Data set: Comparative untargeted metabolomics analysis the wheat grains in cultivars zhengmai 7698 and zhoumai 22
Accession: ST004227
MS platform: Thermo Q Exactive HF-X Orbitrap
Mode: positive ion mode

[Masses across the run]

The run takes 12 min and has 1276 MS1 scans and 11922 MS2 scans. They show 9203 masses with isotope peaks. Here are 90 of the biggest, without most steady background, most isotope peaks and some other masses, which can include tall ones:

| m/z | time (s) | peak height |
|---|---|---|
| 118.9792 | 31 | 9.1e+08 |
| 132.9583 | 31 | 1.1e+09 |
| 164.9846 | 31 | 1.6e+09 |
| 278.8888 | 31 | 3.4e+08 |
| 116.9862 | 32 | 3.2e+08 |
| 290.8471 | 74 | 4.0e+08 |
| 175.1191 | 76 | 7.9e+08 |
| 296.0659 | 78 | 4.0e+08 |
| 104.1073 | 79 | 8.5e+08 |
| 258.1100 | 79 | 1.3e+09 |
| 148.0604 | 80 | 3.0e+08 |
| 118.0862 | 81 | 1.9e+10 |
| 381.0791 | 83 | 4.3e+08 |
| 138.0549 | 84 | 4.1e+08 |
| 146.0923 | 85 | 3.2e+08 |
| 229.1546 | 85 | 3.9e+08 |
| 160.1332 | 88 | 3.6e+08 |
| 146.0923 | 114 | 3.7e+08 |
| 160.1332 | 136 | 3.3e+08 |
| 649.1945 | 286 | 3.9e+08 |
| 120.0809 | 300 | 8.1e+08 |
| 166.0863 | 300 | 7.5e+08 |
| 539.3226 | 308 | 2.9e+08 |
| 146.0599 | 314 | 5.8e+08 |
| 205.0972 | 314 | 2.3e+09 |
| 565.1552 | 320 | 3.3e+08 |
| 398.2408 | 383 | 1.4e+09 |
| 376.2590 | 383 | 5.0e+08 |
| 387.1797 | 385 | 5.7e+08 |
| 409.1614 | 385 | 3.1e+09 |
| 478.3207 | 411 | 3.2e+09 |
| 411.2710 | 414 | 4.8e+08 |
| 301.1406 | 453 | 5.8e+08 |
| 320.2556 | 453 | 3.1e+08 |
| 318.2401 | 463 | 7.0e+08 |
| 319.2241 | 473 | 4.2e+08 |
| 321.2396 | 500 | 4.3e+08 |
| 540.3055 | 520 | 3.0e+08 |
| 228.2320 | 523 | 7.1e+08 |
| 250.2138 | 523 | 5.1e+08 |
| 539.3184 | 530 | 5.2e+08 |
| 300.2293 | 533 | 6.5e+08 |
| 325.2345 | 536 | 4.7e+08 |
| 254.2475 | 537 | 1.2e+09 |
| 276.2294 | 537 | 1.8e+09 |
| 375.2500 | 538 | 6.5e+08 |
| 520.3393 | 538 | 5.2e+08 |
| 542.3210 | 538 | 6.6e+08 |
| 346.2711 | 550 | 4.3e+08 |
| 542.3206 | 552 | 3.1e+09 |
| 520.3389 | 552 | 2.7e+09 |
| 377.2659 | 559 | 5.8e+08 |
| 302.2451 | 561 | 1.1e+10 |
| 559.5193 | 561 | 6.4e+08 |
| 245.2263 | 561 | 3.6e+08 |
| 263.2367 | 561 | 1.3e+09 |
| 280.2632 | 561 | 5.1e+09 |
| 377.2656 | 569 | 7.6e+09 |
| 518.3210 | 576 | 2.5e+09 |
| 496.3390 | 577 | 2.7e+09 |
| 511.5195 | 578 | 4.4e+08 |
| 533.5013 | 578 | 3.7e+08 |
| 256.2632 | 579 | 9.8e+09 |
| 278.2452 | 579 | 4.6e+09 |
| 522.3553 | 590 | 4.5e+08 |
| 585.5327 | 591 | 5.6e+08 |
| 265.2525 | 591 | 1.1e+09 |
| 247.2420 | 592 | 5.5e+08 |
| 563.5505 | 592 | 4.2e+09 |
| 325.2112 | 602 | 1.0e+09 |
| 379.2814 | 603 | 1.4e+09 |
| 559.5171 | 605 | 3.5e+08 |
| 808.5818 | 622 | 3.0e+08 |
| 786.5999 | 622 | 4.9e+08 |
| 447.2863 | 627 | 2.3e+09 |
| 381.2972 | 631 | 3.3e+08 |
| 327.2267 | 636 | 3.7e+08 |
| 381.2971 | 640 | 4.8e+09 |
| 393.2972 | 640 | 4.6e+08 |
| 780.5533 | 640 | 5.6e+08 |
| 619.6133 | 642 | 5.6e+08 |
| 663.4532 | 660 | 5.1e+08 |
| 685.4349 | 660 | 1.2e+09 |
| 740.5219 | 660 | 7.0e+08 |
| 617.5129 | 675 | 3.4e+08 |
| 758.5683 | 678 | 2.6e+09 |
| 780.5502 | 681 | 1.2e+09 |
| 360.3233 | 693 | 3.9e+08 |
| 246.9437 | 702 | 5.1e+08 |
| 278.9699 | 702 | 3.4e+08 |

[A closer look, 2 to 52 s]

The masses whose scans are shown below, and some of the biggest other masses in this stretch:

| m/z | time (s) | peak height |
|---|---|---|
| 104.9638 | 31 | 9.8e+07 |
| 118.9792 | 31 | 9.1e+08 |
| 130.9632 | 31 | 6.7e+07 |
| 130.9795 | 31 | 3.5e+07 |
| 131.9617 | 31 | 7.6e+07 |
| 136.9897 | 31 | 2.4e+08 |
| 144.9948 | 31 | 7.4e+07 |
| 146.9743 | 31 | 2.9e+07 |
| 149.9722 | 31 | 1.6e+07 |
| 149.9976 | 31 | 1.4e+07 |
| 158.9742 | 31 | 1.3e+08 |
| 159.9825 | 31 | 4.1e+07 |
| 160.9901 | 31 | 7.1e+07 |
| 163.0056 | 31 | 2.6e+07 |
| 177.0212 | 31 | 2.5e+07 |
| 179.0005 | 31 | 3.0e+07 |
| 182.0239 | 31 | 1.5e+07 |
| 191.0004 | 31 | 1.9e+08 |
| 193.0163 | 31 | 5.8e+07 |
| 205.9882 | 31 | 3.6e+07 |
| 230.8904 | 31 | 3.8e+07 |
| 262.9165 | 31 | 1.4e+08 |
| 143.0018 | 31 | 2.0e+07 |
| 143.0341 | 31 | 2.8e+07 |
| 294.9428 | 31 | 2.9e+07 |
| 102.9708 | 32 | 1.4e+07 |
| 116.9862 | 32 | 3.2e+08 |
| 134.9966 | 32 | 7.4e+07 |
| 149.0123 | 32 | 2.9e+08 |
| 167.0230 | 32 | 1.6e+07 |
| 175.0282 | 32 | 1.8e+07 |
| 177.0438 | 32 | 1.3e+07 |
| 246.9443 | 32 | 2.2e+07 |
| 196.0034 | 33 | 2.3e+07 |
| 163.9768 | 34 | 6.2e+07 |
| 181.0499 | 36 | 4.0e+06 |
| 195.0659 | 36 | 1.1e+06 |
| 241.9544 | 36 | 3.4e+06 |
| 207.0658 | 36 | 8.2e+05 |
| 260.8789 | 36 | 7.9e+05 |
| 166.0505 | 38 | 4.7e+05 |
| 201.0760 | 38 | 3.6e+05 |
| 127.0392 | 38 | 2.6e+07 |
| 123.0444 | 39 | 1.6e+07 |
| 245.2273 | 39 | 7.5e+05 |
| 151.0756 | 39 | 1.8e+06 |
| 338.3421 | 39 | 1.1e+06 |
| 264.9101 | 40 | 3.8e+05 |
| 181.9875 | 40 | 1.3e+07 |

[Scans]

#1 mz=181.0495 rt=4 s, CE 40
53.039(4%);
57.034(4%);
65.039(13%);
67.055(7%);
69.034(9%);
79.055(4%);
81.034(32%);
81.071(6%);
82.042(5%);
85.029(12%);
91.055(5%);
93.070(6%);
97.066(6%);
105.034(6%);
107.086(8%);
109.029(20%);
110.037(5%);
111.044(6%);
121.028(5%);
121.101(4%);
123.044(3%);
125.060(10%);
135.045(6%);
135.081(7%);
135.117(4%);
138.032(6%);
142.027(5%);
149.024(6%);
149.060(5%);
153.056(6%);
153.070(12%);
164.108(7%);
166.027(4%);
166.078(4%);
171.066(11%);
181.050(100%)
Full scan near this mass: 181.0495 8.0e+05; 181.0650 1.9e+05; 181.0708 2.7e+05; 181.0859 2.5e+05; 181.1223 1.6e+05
Composition C9H9O4+; not identified further.
Assigned peaks:
- m/z 53.039 C4H5+
- m/z 57.034 C3H5O+
- m/z 65.039 C5H5+
- m/z 67.055 C5H7+
- m/z 69.034 C4H5O+
- m/z 79.055 C6H7+
- m/z 81.034 C5H5O+
- m/z 81.071 C6H9+ loss of C3O4
- m/z 85.029 C4H5O2+ loss of C5H4O2
- m/z 91.055 C7H7+ loss of C2H2O4
- m/z 93.070 C7H9+ loss of C2O4
- m/z 97.066 C6H9O+ loss of C3O3
- m/z 105.034 C7H5O+ loss of C2H4O3
- m/z 109.029 C6H5O2+ loss of C3H4O2
- m/z 110.037 C6H6O2+•
- m/z 111.044 C6H7O2+ loss of C3H2O2
- m/z 121.028 C7H5O2+ loss of C2H4O2
- m/z 123.044 C7H7O2+ loss of C2H2O2
- m/z 125.060 C7H9O2+ loss of C2O2
- m/z 135.045 C8H7O2+ loss of CH2O2
- m/z 138.032 C7H6O3+•
- m/z 142.027 C6H6O4+•
- m/z 149.024 C8H5O3+ loss of CH4O
- m/z 166.027 C8H6O4+•
- m/z 181.050 precursor

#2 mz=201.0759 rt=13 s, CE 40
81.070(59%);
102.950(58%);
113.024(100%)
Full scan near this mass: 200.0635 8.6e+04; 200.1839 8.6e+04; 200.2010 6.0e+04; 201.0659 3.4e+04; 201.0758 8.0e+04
Best ion formula, uncertain: C9H13O5+. The spectrum may be mixed.
Assigned peaks:
- m/z 81.070 C6H9+
- m/z 113.024 C5H5O3+ loss of C4H8O2

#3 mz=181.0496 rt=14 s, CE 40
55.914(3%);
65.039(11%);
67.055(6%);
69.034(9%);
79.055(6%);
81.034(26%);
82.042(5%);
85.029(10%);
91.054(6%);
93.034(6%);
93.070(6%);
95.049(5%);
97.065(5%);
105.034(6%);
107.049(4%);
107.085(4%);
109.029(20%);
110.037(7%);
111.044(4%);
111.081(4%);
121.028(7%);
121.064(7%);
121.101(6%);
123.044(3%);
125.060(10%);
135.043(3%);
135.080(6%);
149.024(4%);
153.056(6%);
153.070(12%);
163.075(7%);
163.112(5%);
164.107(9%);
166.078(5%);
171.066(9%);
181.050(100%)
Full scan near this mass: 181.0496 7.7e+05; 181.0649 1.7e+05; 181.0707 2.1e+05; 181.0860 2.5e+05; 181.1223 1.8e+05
Composition C9H9O4+; not identified further.
Assigned peaks:
- m/z 65.039 C5H5+
- m/z 67.055 C5H7+
- m/z 69.034 C4H5O+
- m/z 79.055 C6H7+
- m/z 81.034 C5H5O+
- m/z 85.029 C4H5O2+ loss of C5H4O2
- m/z 91.054 C7H7+ loss of C2H2O4
- m/z 93.034 C6H5O+ loss of C3H4O3
- m/z 93.070 C7H9+ loss of C2O4
- m/z 95.049 C6H7O+ loss of C3H2O3
- m/z 97.065 C6H9O+ loss of C3O3
- m/z 105.034 C7H5O+ loss of C2H4O3
- m/z 107.049 C7H7O+ loss of C2H2O3
- m/z 109.029 C6H5O2+ loss of C3H4O2
- m/z 110.037 C6H6O2+•
- m/z 111.044 C6H7O2+ loss of C3H2O2
- m/z 121.028 C7H5O2+ loss of C2H4O2
- m/z 123.044 C7H7O2+ loss of C2H2O2
- m/z 125.060 C7H9O2+ loss of C2O2
- m/z 149.024 C8H5O3+ loss of CH4O
- m/z 153.056 C8H9O3+ loss of CO
- m/z 181.050 precursor

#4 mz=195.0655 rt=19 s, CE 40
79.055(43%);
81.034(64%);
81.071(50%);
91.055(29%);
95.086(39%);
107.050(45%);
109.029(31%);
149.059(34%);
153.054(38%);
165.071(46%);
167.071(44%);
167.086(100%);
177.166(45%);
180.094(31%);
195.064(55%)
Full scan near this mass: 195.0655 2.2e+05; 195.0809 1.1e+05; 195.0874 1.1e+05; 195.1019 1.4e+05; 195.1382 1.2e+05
Best ion formula, uncertain: C10H11O4+. The spectrum may be mixed.
Assigned peaks:
- m/z 79.055 C6H7+
- m/z 81.034 C5H5O+
- m/z 81.071 C6H9+
- m/z 91.055 C7H7+
- m/z 95.086 C7H11+ loss of C3O4
- m/z 107.050 C7H7O+ loss of C3H4O3
- m/z 109.029 C6H5O2+ loss of C4H6O2
- m/z 149.059 C9H9O2+ loss of CH2O2
- m/z 153.054 C8H9O3+ loss of C2H2O
- m/z 167.071 C9H11O3+ loss of CO
- m/z 195.064 precursor
Ranked candidates for C10H10O4 [M+H]+:
- 3-hydroxy-3,4-dihydro-2H-1,5-benzodioxepine-7-carbaldehyde, O=Cc1ccc2c(c1)OCC(O)CO2: 0.08
- CC1=CC2OC1C1(C)C(=O)OC(=O)C21: 0.08
- 2,6,8-trioxatetracyclo[8.2.1.04,12.07,11]tridec-4-en-3-one, O=C1OC2CC3COC4OC=C1C2C34 (in silico): 0.03
- none of these: 0.81

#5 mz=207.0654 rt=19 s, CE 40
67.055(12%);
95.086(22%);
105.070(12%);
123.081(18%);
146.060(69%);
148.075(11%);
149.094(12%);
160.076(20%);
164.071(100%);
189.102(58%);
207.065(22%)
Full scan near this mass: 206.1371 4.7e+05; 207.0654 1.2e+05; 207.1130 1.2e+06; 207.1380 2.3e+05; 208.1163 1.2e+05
Best ion formula, uncertain: C11H11O4+. This ion alone may not settle the call. The spectrum may be mixed.

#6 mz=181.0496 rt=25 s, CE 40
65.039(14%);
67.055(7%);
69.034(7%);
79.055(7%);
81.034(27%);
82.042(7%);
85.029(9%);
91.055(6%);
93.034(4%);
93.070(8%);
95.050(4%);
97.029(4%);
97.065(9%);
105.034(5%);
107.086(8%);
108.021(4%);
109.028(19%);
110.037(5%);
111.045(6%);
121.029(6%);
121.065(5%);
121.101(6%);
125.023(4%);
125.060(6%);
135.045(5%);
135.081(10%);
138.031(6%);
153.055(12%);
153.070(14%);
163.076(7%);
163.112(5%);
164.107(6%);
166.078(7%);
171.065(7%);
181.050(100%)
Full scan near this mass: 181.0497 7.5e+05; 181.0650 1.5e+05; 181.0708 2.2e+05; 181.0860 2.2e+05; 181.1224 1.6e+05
Composition C9H9O4+; not identified further.
Assigned peaks:
- m/z 65.039 C5H5+
- m/z 67.055 C5H7+
- m/z 69.034 C4H5O+
- m/z 79.055 C6H7+
- m/z 81.034 C5H5O+
- m/z 85.029 C4H5O2+ loss of C5H4O2
- m/z 91.055 C7H7+ loss of C2H2O4
- m/z 93.034 C6H5O+ loss of C3H4O3
- m/z 93.070 C7H9+ loss of C2O4
- m/z 95.050 C6H7O+ loss of C3H2O3
- m/z 97.029 C5H5O2+ loss of C4H4O2
- m/z 97.065 C6H9O+ loss of C3O3
- m/z 105.034 C7H5O+ loss of C2H4O3
- m/z 108.021 C6H4O2+•
- m/z 109.028 C6H5O2+ loss of C3H4O2
- m/z 110.037 C6H6O2+•
- m/z 111.045 C6H7O2+ loss of C3H2O2
- m/z 121.029 C7H5O2+ loss of C2H4O2
- m/z 125.023 C6H5O3+ loss of C3H4O
- m/z 125.060 C7H9O2+ loss of C2O2
- m/z 135.045 C8H7O2+ loss of CH2O2
- m/z 138.031 C7H6O3+•
- m/z 153.055 C8H9O3+ loss of CO
- m/z 181.050 precursor

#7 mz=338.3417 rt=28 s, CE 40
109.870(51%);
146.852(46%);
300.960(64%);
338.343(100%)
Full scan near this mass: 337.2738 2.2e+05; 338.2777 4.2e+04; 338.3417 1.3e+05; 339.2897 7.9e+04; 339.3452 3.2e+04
Composition C22H44NO+; not identified further. A better scan would help confirm this.

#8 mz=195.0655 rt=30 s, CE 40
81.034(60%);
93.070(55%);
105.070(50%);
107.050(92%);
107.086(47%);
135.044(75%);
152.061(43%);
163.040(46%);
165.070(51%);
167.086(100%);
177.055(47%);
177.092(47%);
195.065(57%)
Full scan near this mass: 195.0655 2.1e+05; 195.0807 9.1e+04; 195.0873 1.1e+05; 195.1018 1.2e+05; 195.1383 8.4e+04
Composition C10H11O4+; not identified further. The spectrum may be mixed.
Assigned peaks:
- m/z 81.034 C5H5O+
- m/z 93.070 C7H9+
- m/z 105.070 C8H9+ loss of C2H2O4
- m/z 107.050 C7H7O+ loss of C3H4O3
- m/z 107.086 C8H11+ loss of C2O4
- m/z 135.044 C8H7O2+ loss of C2H4O2
- m/z 163.040 C9H7O3+ loss of CH4O
- m/z 177.055 C10H9O3+ loss of H2O
- m/z 195.065 precursor
Ranked candidates for C10H10O4 [M+H]+:
- Methyl 2,5-dihydroxycinnamate, COC(=O)C=Cc1cc(O)ccc1O: 0.11
- Methyl caffeate, COC(=O)C=Cc1ccc(O)c(O)c1: 0.04
- none of these: 0.85

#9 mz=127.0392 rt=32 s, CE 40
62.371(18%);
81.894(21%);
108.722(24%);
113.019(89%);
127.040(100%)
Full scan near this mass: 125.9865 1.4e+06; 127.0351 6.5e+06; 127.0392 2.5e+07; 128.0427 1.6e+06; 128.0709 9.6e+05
Best ion formula, uncertain: C6H7O3+. This ion alone may not settle the call. Much of the strong signal is not assigned to this ion.

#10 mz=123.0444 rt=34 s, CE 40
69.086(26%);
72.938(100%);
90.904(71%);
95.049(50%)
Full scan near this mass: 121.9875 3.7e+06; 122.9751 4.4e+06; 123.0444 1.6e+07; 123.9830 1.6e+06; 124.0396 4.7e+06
Composition C7H7O2+; not identified further. Possibly formed in the source. Much of the strong signal is not assigned to this ion.

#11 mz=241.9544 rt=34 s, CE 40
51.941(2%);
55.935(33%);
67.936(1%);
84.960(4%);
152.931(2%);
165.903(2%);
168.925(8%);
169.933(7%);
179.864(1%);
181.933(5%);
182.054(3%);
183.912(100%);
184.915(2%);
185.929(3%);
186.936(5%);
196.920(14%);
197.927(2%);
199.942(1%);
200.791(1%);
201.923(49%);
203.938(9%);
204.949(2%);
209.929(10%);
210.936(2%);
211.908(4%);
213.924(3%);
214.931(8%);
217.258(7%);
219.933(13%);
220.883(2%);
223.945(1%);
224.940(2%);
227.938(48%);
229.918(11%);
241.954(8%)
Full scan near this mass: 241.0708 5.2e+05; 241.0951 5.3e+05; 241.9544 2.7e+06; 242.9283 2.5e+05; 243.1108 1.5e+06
Reads as inorganic or metal-containing ion.

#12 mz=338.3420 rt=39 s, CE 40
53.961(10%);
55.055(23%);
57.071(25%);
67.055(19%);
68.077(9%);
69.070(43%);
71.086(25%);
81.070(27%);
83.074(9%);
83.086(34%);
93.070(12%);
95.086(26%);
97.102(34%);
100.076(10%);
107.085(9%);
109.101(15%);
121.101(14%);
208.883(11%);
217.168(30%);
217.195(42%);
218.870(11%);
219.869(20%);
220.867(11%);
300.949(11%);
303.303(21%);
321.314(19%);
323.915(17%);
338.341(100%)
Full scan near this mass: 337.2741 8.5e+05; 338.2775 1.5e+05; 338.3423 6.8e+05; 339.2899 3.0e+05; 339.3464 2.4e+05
Composition C22H44NO+; not identified further.
Assigned peaks:
- m/z 55.055 C4H7+
- m/z 57.071 C4H9+
- m/z 67.055 C5H7+
- m/z 69.070 C5H9+
- m/z 71.086 C5H11+
- m/z 81.070 C6H9+
- m/z 83.086 C6H11+
- m/z 93.070 C7H9+
- m/z 95.086 C7H11+
- m/z 97.102 C7H13+
- m/z 100.076 C5H10NO+
- m/z 107.085 C8H11+
- m/z 109.101 C8H13+
- m/z 121.101 C9H13+
- m/z 338.341 precursor

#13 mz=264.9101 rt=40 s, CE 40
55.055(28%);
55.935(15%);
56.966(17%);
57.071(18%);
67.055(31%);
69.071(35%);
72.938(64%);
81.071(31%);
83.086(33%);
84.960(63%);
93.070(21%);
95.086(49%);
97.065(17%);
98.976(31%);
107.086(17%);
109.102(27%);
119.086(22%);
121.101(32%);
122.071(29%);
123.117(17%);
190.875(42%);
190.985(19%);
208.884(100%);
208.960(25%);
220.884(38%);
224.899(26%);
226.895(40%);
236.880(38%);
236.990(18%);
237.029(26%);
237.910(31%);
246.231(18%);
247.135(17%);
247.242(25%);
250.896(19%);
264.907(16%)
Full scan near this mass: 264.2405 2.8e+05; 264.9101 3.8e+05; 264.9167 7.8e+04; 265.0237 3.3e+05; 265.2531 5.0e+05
Precursor loses C2H4 to 236.880. The spectrum may be mixed.

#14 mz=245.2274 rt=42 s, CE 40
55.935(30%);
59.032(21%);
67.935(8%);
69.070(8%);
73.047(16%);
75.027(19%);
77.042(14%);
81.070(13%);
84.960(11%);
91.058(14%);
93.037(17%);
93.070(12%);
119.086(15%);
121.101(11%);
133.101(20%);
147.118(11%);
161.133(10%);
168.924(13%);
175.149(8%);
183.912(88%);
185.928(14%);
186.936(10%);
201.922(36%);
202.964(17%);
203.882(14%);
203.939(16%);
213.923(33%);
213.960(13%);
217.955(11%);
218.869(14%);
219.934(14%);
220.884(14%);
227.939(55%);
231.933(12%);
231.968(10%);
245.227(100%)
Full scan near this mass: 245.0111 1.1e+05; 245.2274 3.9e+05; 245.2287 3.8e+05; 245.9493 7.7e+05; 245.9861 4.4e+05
Small ions: 161.133 C12H17+, 147.118 C11H15+, 133.101 C10H13+, 121.101 C9H13+, 119.086 C9H11+, 93.070 C7H9+, 81.070 C6H9+, 69.070 C5H9+. The spectrum may be mixed.

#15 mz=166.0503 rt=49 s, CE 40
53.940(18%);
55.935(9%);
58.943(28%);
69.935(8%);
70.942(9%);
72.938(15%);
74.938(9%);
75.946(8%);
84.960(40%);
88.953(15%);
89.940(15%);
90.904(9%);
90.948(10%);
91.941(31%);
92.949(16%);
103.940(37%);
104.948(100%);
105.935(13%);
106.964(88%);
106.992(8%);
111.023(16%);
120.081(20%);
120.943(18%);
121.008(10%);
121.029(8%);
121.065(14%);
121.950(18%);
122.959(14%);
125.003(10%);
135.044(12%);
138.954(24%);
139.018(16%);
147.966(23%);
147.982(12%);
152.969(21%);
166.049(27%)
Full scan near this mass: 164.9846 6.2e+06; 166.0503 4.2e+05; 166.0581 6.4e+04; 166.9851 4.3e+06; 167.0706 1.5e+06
Not annotated. The spectrum may be mixed.

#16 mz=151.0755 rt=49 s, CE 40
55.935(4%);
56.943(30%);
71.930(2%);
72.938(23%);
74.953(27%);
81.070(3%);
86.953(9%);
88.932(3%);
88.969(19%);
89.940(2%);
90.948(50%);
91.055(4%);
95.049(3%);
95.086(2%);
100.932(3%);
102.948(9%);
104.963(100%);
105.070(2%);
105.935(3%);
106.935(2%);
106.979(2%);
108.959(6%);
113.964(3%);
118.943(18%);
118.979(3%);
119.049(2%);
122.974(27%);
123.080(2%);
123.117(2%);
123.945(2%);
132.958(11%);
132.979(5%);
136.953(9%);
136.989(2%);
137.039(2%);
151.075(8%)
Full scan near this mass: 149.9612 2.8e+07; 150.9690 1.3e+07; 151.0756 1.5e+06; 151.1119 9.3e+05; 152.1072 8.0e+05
Reads as inorganic or metal-containing ion. The spectrum may be mixed.

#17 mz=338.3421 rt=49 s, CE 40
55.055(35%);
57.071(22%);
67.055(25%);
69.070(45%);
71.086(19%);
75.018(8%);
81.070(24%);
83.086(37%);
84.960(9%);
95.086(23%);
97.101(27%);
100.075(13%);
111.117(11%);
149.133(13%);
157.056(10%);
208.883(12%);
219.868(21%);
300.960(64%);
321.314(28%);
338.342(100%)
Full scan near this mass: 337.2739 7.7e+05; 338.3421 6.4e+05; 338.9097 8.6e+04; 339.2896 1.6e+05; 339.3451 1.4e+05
Composition C22H44NO+; not identified further.
Assigned peaks:
- m/z 55.055 C4H7+
- m/z 57.071 C4H9+
- m/z 67.055 C5H7+
- m/z 69.070 C5H9+
- m/z 71.086 C5H11+
- m/z 81.070 C6H9+
- m/z 83.086 C6H11+
- m/z 95.086 C7H11+
- m/z 97.101 C7H13+
- m/z 100.075 C5H10NO+
- m/z 111.117 C8H15+
- m/z 149.133 C11H17+
- m/z 338.342 precursor

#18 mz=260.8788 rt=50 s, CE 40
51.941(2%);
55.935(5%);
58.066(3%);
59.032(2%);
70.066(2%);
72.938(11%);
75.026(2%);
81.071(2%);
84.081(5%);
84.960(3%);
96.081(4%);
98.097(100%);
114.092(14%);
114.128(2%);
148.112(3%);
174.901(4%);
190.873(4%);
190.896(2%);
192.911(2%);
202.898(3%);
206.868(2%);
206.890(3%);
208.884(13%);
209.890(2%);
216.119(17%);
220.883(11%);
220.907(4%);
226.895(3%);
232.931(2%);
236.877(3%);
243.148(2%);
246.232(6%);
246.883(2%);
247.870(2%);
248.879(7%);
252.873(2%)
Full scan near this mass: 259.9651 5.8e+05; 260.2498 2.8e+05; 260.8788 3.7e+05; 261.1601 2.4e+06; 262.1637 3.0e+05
Unknown. The spectrum may be mixed.

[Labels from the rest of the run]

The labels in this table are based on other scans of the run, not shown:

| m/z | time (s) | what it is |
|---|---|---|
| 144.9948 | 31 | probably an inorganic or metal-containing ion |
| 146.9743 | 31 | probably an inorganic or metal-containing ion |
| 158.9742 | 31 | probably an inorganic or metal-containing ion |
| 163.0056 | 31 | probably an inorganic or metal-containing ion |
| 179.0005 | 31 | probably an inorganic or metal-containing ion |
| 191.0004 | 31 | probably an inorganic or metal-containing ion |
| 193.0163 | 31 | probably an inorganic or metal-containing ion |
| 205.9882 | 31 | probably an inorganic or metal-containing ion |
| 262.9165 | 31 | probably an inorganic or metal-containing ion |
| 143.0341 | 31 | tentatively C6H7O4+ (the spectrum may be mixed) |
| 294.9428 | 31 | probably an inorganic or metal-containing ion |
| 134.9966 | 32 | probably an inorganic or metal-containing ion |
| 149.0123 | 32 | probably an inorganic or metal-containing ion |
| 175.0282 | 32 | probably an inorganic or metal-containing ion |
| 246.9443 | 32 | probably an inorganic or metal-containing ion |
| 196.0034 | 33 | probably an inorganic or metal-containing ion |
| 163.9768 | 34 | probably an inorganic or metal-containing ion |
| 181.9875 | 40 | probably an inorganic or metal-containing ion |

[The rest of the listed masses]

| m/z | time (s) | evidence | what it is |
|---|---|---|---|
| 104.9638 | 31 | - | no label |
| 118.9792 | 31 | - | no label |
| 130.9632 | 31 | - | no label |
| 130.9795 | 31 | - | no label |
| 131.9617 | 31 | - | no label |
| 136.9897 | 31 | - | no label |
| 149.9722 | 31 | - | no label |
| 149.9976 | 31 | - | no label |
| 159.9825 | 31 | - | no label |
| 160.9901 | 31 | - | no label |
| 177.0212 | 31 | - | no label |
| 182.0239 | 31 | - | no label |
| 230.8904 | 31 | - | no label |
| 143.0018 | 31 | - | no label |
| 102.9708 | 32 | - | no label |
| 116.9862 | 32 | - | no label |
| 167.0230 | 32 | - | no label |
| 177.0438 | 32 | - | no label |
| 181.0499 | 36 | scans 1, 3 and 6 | C9H9O4+ |
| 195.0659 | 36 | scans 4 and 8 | tentatively C10H11O4+ (the spectrum may be mixed) |
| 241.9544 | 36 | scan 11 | probably an inorganic or metal-containing ion |
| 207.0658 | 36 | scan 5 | tentatively C11H11O4+ (the spectrum may be mixed) |
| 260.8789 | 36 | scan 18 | no label |
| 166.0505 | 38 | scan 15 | no label |
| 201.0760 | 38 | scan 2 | tentatively C9H13O5+ (the spectrum may be mixed) |
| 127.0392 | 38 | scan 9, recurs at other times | tentatively C6H7O3+ (the spectrum may be mixed) (perhaps background, or a peak's tail) |
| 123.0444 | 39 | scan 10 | probably C7H7O2+ (the spectrum may be mixed) |
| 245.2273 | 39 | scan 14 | no label |
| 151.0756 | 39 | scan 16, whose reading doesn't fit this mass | no label |
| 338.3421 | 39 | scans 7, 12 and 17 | probably C22H44NO+ |
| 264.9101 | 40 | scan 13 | no label |